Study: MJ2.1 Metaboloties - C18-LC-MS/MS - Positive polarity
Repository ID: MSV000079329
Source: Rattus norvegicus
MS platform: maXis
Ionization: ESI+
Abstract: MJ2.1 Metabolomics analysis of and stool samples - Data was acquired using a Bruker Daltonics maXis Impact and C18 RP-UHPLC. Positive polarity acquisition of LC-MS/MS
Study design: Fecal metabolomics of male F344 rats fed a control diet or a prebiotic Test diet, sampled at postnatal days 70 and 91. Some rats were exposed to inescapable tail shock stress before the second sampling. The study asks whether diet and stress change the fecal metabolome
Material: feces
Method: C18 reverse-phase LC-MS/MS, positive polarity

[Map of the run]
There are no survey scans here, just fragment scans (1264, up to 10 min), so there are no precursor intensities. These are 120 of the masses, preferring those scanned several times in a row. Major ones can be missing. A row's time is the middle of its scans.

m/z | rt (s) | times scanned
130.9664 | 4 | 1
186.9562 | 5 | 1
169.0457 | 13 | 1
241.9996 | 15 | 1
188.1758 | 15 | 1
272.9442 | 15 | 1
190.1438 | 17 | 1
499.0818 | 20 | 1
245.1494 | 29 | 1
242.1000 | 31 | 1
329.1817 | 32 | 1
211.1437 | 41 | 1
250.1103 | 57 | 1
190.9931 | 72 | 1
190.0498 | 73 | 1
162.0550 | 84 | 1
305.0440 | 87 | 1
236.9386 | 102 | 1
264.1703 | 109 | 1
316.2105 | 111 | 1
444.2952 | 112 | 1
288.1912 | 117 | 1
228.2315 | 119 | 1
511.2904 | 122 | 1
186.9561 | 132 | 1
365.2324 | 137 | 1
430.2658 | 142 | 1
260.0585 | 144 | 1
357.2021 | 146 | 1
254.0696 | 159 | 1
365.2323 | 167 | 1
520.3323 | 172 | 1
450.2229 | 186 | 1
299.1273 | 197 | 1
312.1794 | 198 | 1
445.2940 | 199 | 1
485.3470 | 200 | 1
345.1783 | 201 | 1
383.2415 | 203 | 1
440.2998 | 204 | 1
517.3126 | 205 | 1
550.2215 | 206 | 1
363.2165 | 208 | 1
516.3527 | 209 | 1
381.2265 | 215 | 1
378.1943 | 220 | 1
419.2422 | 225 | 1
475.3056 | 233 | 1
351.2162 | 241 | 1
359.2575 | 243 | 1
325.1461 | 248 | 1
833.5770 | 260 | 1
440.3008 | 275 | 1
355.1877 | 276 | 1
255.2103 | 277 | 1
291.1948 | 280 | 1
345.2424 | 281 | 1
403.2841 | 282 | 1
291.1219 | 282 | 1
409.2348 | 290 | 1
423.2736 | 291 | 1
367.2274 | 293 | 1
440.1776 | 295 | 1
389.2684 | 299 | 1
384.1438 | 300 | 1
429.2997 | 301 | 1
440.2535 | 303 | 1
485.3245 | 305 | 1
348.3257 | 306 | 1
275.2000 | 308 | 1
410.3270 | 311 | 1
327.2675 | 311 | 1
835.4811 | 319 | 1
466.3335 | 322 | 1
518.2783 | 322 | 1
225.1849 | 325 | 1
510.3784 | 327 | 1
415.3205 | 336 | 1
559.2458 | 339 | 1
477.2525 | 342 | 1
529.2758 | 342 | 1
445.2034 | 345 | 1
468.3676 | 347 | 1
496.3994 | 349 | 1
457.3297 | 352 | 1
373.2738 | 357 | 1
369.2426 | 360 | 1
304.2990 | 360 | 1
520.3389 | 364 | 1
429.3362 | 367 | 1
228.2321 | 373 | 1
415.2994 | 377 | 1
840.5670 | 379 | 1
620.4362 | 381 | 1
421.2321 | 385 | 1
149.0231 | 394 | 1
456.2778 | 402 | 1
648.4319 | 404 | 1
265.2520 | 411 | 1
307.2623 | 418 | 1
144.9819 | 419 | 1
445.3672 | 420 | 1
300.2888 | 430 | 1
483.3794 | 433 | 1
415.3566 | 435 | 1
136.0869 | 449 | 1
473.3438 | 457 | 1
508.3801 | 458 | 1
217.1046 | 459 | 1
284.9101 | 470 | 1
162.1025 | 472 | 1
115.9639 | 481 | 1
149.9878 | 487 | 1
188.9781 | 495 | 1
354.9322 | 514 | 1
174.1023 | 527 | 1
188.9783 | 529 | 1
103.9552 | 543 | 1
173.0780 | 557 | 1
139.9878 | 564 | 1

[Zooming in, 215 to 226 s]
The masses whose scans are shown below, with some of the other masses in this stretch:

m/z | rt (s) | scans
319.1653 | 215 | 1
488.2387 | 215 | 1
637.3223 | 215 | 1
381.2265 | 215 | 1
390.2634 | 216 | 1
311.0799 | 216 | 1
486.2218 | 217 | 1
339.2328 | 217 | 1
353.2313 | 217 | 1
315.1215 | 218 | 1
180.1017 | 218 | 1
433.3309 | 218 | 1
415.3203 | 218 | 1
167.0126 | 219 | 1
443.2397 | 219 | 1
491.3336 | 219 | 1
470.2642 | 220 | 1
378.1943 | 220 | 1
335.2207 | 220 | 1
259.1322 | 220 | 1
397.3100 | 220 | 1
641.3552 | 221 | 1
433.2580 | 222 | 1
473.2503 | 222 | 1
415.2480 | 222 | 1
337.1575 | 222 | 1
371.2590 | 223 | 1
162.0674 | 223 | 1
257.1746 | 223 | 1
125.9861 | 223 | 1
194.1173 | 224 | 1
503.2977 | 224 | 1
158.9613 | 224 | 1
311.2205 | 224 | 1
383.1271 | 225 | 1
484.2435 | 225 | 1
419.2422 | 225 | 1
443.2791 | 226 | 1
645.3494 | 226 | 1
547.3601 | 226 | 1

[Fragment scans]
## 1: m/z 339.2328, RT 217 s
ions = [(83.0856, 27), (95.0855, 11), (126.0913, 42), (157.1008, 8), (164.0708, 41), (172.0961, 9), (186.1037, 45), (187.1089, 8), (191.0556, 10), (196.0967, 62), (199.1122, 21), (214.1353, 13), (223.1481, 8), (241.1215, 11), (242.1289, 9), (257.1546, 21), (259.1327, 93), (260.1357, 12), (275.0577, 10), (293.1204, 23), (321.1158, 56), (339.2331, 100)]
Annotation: Fragments with one fitting formula: 157.1008 C12H13+, 126.0913 C7H12NO+, 95.0855 C7H11+, 83.0856 C6H11+. No confident formula. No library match.

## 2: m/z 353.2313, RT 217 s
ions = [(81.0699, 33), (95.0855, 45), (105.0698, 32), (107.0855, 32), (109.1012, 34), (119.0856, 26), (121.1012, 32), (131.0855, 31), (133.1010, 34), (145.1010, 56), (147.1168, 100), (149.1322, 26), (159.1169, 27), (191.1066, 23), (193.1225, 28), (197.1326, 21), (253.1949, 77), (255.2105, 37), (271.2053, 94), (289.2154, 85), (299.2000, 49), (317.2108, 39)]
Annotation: Composition C20H33O5+; not identified further. Confidence 0.97.
Assigned peaks: 81.0699 C6H9+; 95.0855 C7H11+; 105.0698 C8H9+; 107.0855 C8H11+; 109.1012 C8H13+; 119.0856 C9H11+; 121.1012 C9H13+; 131.0855 C10H11+; 133.1010 C10H13+; 145.1010 C11H13+; 147.1168 C11H15+; 149.1322 C11H17+; 159.1169 C12H15+ loss of C8H18O5; 191.1066 C12H15O2+ loss of C8H18O3; 193.1225 C12H17O2+ loss of C8H16O3; 253.1949 C19H25+; 255.2105 C19H27+; 271.2053 C19H27O+; 289.2154 C19H29O2+ loss of CH2O2 + H2O; 299.2000 C20H27O2+ loss of 3 H2O; 317.2108 C20H29O3+ loss of 2 H2O

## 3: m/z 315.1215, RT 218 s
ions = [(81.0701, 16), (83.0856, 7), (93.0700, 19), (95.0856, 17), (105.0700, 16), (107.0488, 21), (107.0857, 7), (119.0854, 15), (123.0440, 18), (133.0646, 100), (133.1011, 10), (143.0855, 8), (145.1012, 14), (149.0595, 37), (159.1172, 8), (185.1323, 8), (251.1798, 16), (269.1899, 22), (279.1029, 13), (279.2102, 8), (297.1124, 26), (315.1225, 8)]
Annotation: Ion C18H19O5+, likely [M+H]+ of C18H18O5; structure open. This scan alone may not settle the call. Confidence 0.75.
Structure candidates for C18H18O5 [M+H]+, most likely first: 5-Hydroxyenterolactone, O=C1OCC(Cc2cccc(O)c2)C1Cc1cc(O)cc(O)c1 (15%); 6-Hydroxyenterolactone, O=C1OCC(Cc2cccc(O)c2)C1Cc1cc(O)ccc1O (5%); 4'-Hydroxyenterolactone, O=C1OCC(Cc2ccc(O)c(O)c2)C1Cc1cccc(O)c1 (5%); 2-Hydroxyenterolactone, O=C1OCC(Cc2cccc(O)c2)C1Cc1cccc(O)c1O (3%); none of these (72%)
Assigned peaks: 81.0701 C6H9+; 83.0856 C6H11+; 93.0700 C7H9+; 95.0856 C7H11+; 105.0700 C8H9+; 107.0488 C7H7O+; 107.0857 C8H11+; 119.0854 C9H11+ loss of C9H8O5; 123.0440 C7H7O2+ loss of C11H12O3; 133.0646 C9H9O+ loss of C9H10O4; 133.1011 C10H13+ loss of C8H6O5; 143.0855 C11H11+ loss of C7H8O5; 145.1012 C11H13+ loss of C7H6O5; 149.0595 C9H9O2+ loss of C9H10O3; 159.1172 C12H15+ loss of C6H4O5; 185.1323 C14H17+ loss of C4H2O5; 279.1029 C18H15O3+ loss of 2 H2O; 297.1124 C18H17O4+ loss of H2O; 315.1225 C18H19O5+ precursor

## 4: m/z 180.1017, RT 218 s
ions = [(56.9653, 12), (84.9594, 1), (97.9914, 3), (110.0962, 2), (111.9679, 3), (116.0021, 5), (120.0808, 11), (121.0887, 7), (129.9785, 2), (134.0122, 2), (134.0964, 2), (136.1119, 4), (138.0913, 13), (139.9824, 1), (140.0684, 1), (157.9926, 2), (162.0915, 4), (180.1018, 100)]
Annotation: Composition C10H14NO2+; not identified further. Confidence 0.99.
Assigned peaks: 110.0962 C7H12N+ loss of C3H2O2; 120.0808 C8H10N+ loss of C2H4O2; 121.0887 C8H11N+•; 134.0964 C9H12N+ loss of CH2O2; 136.1119 C9H14N+ loss of CO2; 138.0913 C8H12NO+ loss of C2H2O; 162.0915 C10H12NO+ loss of H2O; 180.1018 C10H14NO2+ precursor

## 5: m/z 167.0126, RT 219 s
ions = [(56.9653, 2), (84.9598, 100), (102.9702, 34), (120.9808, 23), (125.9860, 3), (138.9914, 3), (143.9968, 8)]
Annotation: Likely inorganic or metal-containing ion. Confidence 0.80.

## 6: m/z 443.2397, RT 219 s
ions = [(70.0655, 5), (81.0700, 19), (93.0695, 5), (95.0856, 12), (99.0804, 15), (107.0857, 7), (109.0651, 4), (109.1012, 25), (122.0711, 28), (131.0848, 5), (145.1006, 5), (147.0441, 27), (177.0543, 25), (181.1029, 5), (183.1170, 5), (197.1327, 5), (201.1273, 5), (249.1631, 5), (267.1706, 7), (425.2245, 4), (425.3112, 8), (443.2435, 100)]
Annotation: Fragments with one fitting formula: 145.1006 C11H13+, 131.0848 C10H11+, 122.0711 C6H8N3+, 109.1012 C8H13+, 109.0651 C7H9O+, 107.0857 C8H11+, 99.0804 C6H11O+, 95.0856 C7H11+, 93.0695 C7H9+, 81.0700 C6H9+, 70.0655 C4H8N+. Tentative formulas, best first: C22H31N6O4+ 0.20. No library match.

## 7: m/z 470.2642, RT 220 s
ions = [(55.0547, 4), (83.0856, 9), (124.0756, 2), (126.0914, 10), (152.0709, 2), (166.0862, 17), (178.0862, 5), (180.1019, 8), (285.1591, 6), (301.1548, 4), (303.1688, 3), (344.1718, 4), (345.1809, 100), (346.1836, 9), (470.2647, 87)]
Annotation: Composition C26H36N3O5+; not identified further. May be an in-source fragment. Confidence 0.91.
Assigned peaks: 83.0856 C6H11+; 126.0914 C7H12NO+; 166.0862 C9H12NO2+; 178.0862 C10H12NO2+; 180.1019 C10H14NO2+; 285.1591 C17H21N2O2+ loss of C9H15NO3; 345.1809 C19H25N2O4+ loss of C7H11NO; 470.2647 C26H36N3O5+ precursor

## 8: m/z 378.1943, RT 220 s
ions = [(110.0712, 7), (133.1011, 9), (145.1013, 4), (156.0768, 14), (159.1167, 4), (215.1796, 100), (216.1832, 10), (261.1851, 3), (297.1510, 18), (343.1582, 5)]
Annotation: Fragments with one fitting formula: 133.1011 C10H13+, 110.0712 C5H8N3+. No confident formula. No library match.

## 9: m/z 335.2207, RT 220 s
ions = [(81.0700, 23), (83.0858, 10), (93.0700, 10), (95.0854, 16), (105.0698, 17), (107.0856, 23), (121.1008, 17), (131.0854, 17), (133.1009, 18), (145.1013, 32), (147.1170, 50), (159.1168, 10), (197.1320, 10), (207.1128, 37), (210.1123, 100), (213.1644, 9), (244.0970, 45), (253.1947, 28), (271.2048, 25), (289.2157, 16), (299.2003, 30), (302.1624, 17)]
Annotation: Ion C20H31O4+, likely [M+H]+ of C20H30O4; structure open. Confidence 0.76.
Assigned peaks: 81.0700 C6H9+; 83.0858 C6H11+; 93.0700 C7H9+; 95.0854 C7H11+; 105.0698 C8H9+; 107.0856 C8H11+; 121.1008 C9H13+; 131.0854 C10H11+; 133.1009 C10H13+; 145.1013 C11H13+ loss of C9H18O4; 147.1170 C11H15+ loss of C9H16O4; 159.1168 C12H15+ loss of C8H16O4; 213.1644 C16H21+ loss of C4H10O4; 253.1947 C19H25+; 271.2048 C19H27O+ loss of CH2O2 + H2O; 289.2157 C19H29O2+ loss of CH2O2; 299.2003 C20H27O2+ loss of 2 H2O

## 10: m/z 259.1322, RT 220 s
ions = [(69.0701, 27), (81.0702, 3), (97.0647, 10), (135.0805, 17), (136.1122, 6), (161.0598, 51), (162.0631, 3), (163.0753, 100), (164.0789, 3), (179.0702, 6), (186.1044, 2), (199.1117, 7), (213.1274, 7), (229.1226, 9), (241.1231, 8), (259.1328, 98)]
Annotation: Composition C16H19O3+; not identified further. Confidence 1.00.
Assigned peaks: 69.0701 C5H9+ loss of C11H10O3; 97.0647 C6H9O+ loss of C10H10O2; 135.0805 C9H11O+ loss of C7H8O2; 161.0598 C10H9O2+ loss of C6H10O; 163.0753 C10H11O2+ loss of C6H8O; 179.0702 C10H11O3+ loss of C6H8; 199.1117 C14H15O+ loss of C2H4O2; 213.1274 C15H17O+ loss of CH2O2; 229.1226 C15H17O2+ loss of CH2O; 241.1231 C16H17O2+ loss of H2O; 259.1328 C16H19O3+ precursor

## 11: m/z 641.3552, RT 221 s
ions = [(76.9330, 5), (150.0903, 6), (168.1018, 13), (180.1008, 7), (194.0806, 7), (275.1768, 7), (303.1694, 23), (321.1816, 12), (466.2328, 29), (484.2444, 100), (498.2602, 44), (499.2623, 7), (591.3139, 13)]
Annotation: Tentative composition C34H49N4O8+. Another ion of the same compound would help confirm this. Confidence 0.64.
Assigned peaks: 168.1018 C9H14NO2+; 194.0806 C10H12NO3+; 275.1768 C16H23N2O2+; 303.1694 C17H23N2O3+; 321.1816 C17H25N2O4+; 466.2328 C26H32N3O5+ loss of C8H17NO3; 484.2444 C26H34N3O6+ loss of C8H15NO2; 498.2602 C27H36N3O6+ loss of C7H13NO2

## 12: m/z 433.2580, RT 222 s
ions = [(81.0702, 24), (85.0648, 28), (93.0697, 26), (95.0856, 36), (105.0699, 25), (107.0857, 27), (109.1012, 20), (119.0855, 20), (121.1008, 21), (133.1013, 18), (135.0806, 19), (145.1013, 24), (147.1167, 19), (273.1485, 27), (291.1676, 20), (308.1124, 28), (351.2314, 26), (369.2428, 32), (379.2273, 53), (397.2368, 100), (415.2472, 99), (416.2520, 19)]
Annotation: Composition C25H37O6+; not identified further. Confidence 1.00.
Structure candidates for C25H36O6 [M+H]+, most likely first: Erinacine E, CC(C)C1=C2C3CC=C4C(O)C5(O)COC6OC(C4C6(O)C5O)C3(C)CCC2(C)CC1 (10%); none of these (90%)
Assigned peaks: 81.0702 C6H9+; 85.0648 C5H9O+; 93.0697 C7H9+; 95.0856 C7H11+; 105.0699 C8H9+; 107.0857 C8H11+; 109.1012 C8H13+; 119.0855 C9H11+; 121.1008 C9H13+; 133.1013 C10H13+; 135.0806 C9H11O+; 145.1013 C11H13+; 147.1167 C11H15+; 273.1485 C17H21O3+ loss of C8H16O3; 351.2314 C24H31O2+; 369.2428 C24H33O3+ loss of CH2O2 + H2O; 379.2273 C25H31O3+ loss of 3 H2O; 397.2368 C25H33O4+ loss of 2 H2O; 415.2472 C25H35O5+ loss of H2O

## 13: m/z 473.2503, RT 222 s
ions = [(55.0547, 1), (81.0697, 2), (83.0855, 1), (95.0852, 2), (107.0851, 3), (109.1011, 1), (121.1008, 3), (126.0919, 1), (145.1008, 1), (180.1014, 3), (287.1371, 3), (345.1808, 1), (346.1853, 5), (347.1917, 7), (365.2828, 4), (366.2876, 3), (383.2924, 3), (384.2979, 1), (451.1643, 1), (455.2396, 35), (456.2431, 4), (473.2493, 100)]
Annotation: Ion C25H38NaO7+, likely [M+Na]+ of C25H38O7; structure open. Confidence 0.93.
Assigned peaks: 81.0697 C6H9+; 83.0855 C6H11+; 95.0852 C7H11+; 107.0851 C8H11+; 109.1011 C8H13+; 121.1008 C9H13+; 455.2396 C25H36NaO6+ loss of H2O; 473.2493 C25H38NaO7+ precursor

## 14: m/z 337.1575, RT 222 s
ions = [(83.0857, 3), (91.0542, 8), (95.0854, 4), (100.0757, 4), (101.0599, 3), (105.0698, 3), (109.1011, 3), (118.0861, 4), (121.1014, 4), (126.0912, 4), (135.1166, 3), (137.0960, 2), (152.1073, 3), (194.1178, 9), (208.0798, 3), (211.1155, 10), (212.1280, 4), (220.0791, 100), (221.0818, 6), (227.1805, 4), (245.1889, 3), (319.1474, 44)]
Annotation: Ion C17H25N2O3S+, likely [M+H]+ of C17H24N2O3S; structure open. This scan alone may not settle the call. Confidence 0.71.
Assigned peaks: 91.0542 C7H7+; 126.0912 C7H12NO+; 194.1178 C11H16NO2+ loss of C6H9NOS; 211.1155 C12H19OS+ loss of C5H6N2O2; 220.0791 C12H14NOS+ loss of C5H11NO2; 319.1474 C17H23N2O2S+ loss of H2O

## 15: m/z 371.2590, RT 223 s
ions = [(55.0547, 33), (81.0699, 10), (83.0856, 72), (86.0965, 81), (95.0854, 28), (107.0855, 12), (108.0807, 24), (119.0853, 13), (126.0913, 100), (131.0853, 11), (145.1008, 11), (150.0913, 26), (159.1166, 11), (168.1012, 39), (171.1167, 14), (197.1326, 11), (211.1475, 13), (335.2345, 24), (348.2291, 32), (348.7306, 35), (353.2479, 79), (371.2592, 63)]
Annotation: Precursor loses H2O to 353.2479. Fragments with one fitting formula: 171.1167 C13H15+, 159.1166 C12H15+, 145.1008 C11H13+, 131.0853 C10H11+, 119.0853 C9H11+, 108.0807 C7H10N+, 107.0855 C8H11+, 95.0854 C7H11+, 86.0965 C5H12N+, 83.0856 C6H11+, 81.0699 C6H9+, 55.0547 C4H7+. No confident formula. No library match.

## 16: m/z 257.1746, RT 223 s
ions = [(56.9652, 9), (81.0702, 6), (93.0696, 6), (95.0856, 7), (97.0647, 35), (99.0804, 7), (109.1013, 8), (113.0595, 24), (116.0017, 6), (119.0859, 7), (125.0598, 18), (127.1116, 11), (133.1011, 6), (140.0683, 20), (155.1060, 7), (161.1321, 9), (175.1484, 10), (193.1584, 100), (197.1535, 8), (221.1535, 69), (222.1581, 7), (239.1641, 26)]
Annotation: Composition C14H25O4+; not identified further. Confidence 1.00.
Assigned peaks: 81.0702 C6H9+ loss of C8H16O4; 93.0696 C7H9+ loss of C7H16O4; 95.0856 C7H11+ loss of C7H14O4; 97.0647 C6H9O+ loss of C8H16O3; 99.0804 C6H11O+ loss of C8H14O3; 109.1013 C8H13+ loss of C6H12O4; 113.0595 C6H9O2+ loss of C8H16O2; 119.0859 C9H11+; 125.0598 C7H9O2+ loss of C7H16O2; 127.1116 C8H15O+ loss of C6H10O3; 133.1011 C10H13+; 155.1060 C9H15O2+ loss of C5H10O2; 161.1321 C12H17+; 175.1484 C13H19+; 193.1584 C13H21O+ loss of CH2O2 + H2O; 197.1535 C12H21O2+ loss of C2H4O2; 221.1535 C14H21O2+ loss of 2 H2O; 239.1641 C14H23O3+ loss of H2O

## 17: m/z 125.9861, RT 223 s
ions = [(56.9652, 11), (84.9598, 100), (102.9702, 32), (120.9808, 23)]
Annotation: Likely calcium adduct ion: CaC3H4NO2+. Confidence 0.65.

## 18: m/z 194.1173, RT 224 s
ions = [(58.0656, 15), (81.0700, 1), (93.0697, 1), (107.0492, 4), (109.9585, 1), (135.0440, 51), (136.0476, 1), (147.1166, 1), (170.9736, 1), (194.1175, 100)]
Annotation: Tentatively (4-carboxyphenyl)methyl-trimethylazanium, C[N+](C)(C)Cc1ccc(C(=O)O)cc1 (C11H16NO2, [M]+). Confidence 0.57.
Structure candidates for C11H16NO2 [M]+, most likely first: (4-carboxyphenyl)methyl-trimethylazanium, C[N+](C)(C)Cc1ccc(C(=O)O)cc1 (57%); (3-carboxyphenyl)methyl-trimethylazanium, C[N+](C)(C)Cc1cccc(C(=O)O)c1 (6%); none of these (37%)
Assigned peaks: 58.0656 C3H8N+ loss of C8H8O2; 107.0492 C7H7O+ loss of C4H9NO; 135.0440 C8H7O2+ loss of C3H9N; 194.1175 C11H16NO2+ precursor

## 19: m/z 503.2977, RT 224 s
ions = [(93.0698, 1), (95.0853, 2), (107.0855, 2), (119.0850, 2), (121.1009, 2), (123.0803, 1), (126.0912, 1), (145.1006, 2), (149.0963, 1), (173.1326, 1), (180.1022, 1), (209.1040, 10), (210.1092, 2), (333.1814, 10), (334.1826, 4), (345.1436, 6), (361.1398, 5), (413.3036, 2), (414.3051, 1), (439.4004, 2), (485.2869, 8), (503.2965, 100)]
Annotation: Precursor loses H2O to 485.2869. Fragments with one fitting formula: 173.1326 C13H17+, 149.0963 C10H13O+, 145.1006 C11H13+, 121.1009 C9H13+, 119.0850 C9H11+, 107.0855 C8H11+, 95.0853 C7H11+, 93.0698 C7H9+. No confident formula. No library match.

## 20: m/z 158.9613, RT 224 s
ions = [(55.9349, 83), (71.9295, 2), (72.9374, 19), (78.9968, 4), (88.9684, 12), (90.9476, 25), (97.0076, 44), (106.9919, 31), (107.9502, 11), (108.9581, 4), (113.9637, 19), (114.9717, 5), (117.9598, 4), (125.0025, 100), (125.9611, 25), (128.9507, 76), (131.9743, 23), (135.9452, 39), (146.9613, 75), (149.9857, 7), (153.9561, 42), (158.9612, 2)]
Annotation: Likely salt cluster ion. Confidence 0.80.

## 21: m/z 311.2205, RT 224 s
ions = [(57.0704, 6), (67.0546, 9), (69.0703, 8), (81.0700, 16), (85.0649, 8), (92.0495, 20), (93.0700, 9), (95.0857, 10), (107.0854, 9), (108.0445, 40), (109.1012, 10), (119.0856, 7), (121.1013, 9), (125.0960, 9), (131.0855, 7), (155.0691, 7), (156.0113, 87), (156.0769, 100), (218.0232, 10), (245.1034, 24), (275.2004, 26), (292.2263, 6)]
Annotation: Composition C18H31O4+; not identified further.

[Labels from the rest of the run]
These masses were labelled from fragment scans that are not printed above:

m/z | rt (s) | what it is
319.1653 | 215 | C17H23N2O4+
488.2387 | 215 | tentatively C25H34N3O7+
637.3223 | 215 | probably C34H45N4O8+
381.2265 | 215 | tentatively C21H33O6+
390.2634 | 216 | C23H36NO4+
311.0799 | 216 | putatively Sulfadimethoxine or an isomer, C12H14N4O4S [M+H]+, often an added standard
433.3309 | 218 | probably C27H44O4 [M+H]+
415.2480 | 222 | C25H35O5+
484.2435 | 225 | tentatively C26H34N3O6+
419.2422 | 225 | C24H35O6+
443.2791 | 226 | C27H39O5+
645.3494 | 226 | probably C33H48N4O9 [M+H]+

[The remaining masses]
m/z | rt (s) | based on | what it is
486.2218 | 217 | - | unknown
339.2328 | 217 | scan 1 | unknown
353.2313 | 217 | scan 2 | C20H33O5+
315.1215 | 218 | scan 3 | probably C18H18O5 [M+H]+
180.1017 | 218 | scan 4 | C10H14NO2+
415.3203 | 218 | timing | probably [M+H-H2O]+ of the molecule that gives 433.3309 (C27H44O4)
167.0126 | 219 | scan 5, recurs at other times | probably an inorganic or metal-containing ion (perhaps background, or a peak's tail)
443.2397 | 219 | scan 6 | unknown
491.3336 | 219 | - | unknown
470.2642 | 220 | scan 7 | probably C26H36N3O5+
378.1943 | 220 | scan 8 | unknown
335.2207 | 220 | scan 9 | probably C20H30O4 [M+H]+
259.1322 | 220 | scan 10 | C16H19O3+
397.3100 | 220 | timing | probably [M+H-2H2O]+ of the molecule that gives 433.3309 (C27H44O4)
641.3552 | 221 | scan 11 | tentatively C34H49N4O8+
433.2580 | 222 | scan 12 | C25H37O6+
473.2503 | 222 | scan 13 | probably C25H38O7 [M+Na]+
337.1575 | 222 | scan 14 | probably C17H24N2O3S [M+H]+
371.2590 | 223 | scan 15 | unknown
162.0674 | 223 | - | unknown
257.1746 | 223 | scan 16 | C14H25O4+
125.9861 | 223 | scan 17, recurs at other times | probably a calcium adduct ion (perhaps background, or a peak's tail)
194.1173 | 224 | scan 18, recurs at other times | tentatively (4-carboxyphenyl)methyl-trimethylazanium, C11H16NO2 [M]+, usually a lab contaminant (perhaps background, or a peak's tail)
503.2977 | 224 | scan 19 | unknown
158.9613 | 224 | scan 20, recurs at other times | probably a salt cluster ion (perhaps background, or a peak's tail)
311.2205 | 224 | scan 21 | probably C18H31O4+
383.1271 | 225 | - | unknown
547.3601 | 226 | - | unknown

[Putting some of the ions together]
- At 218 s, 3 masses probably come from one molecule, C27H44O4: 433.3309 [M+H]+, 415.3203 [M+H-H2O]+ and 397.3100 [M+H-2H2O]+.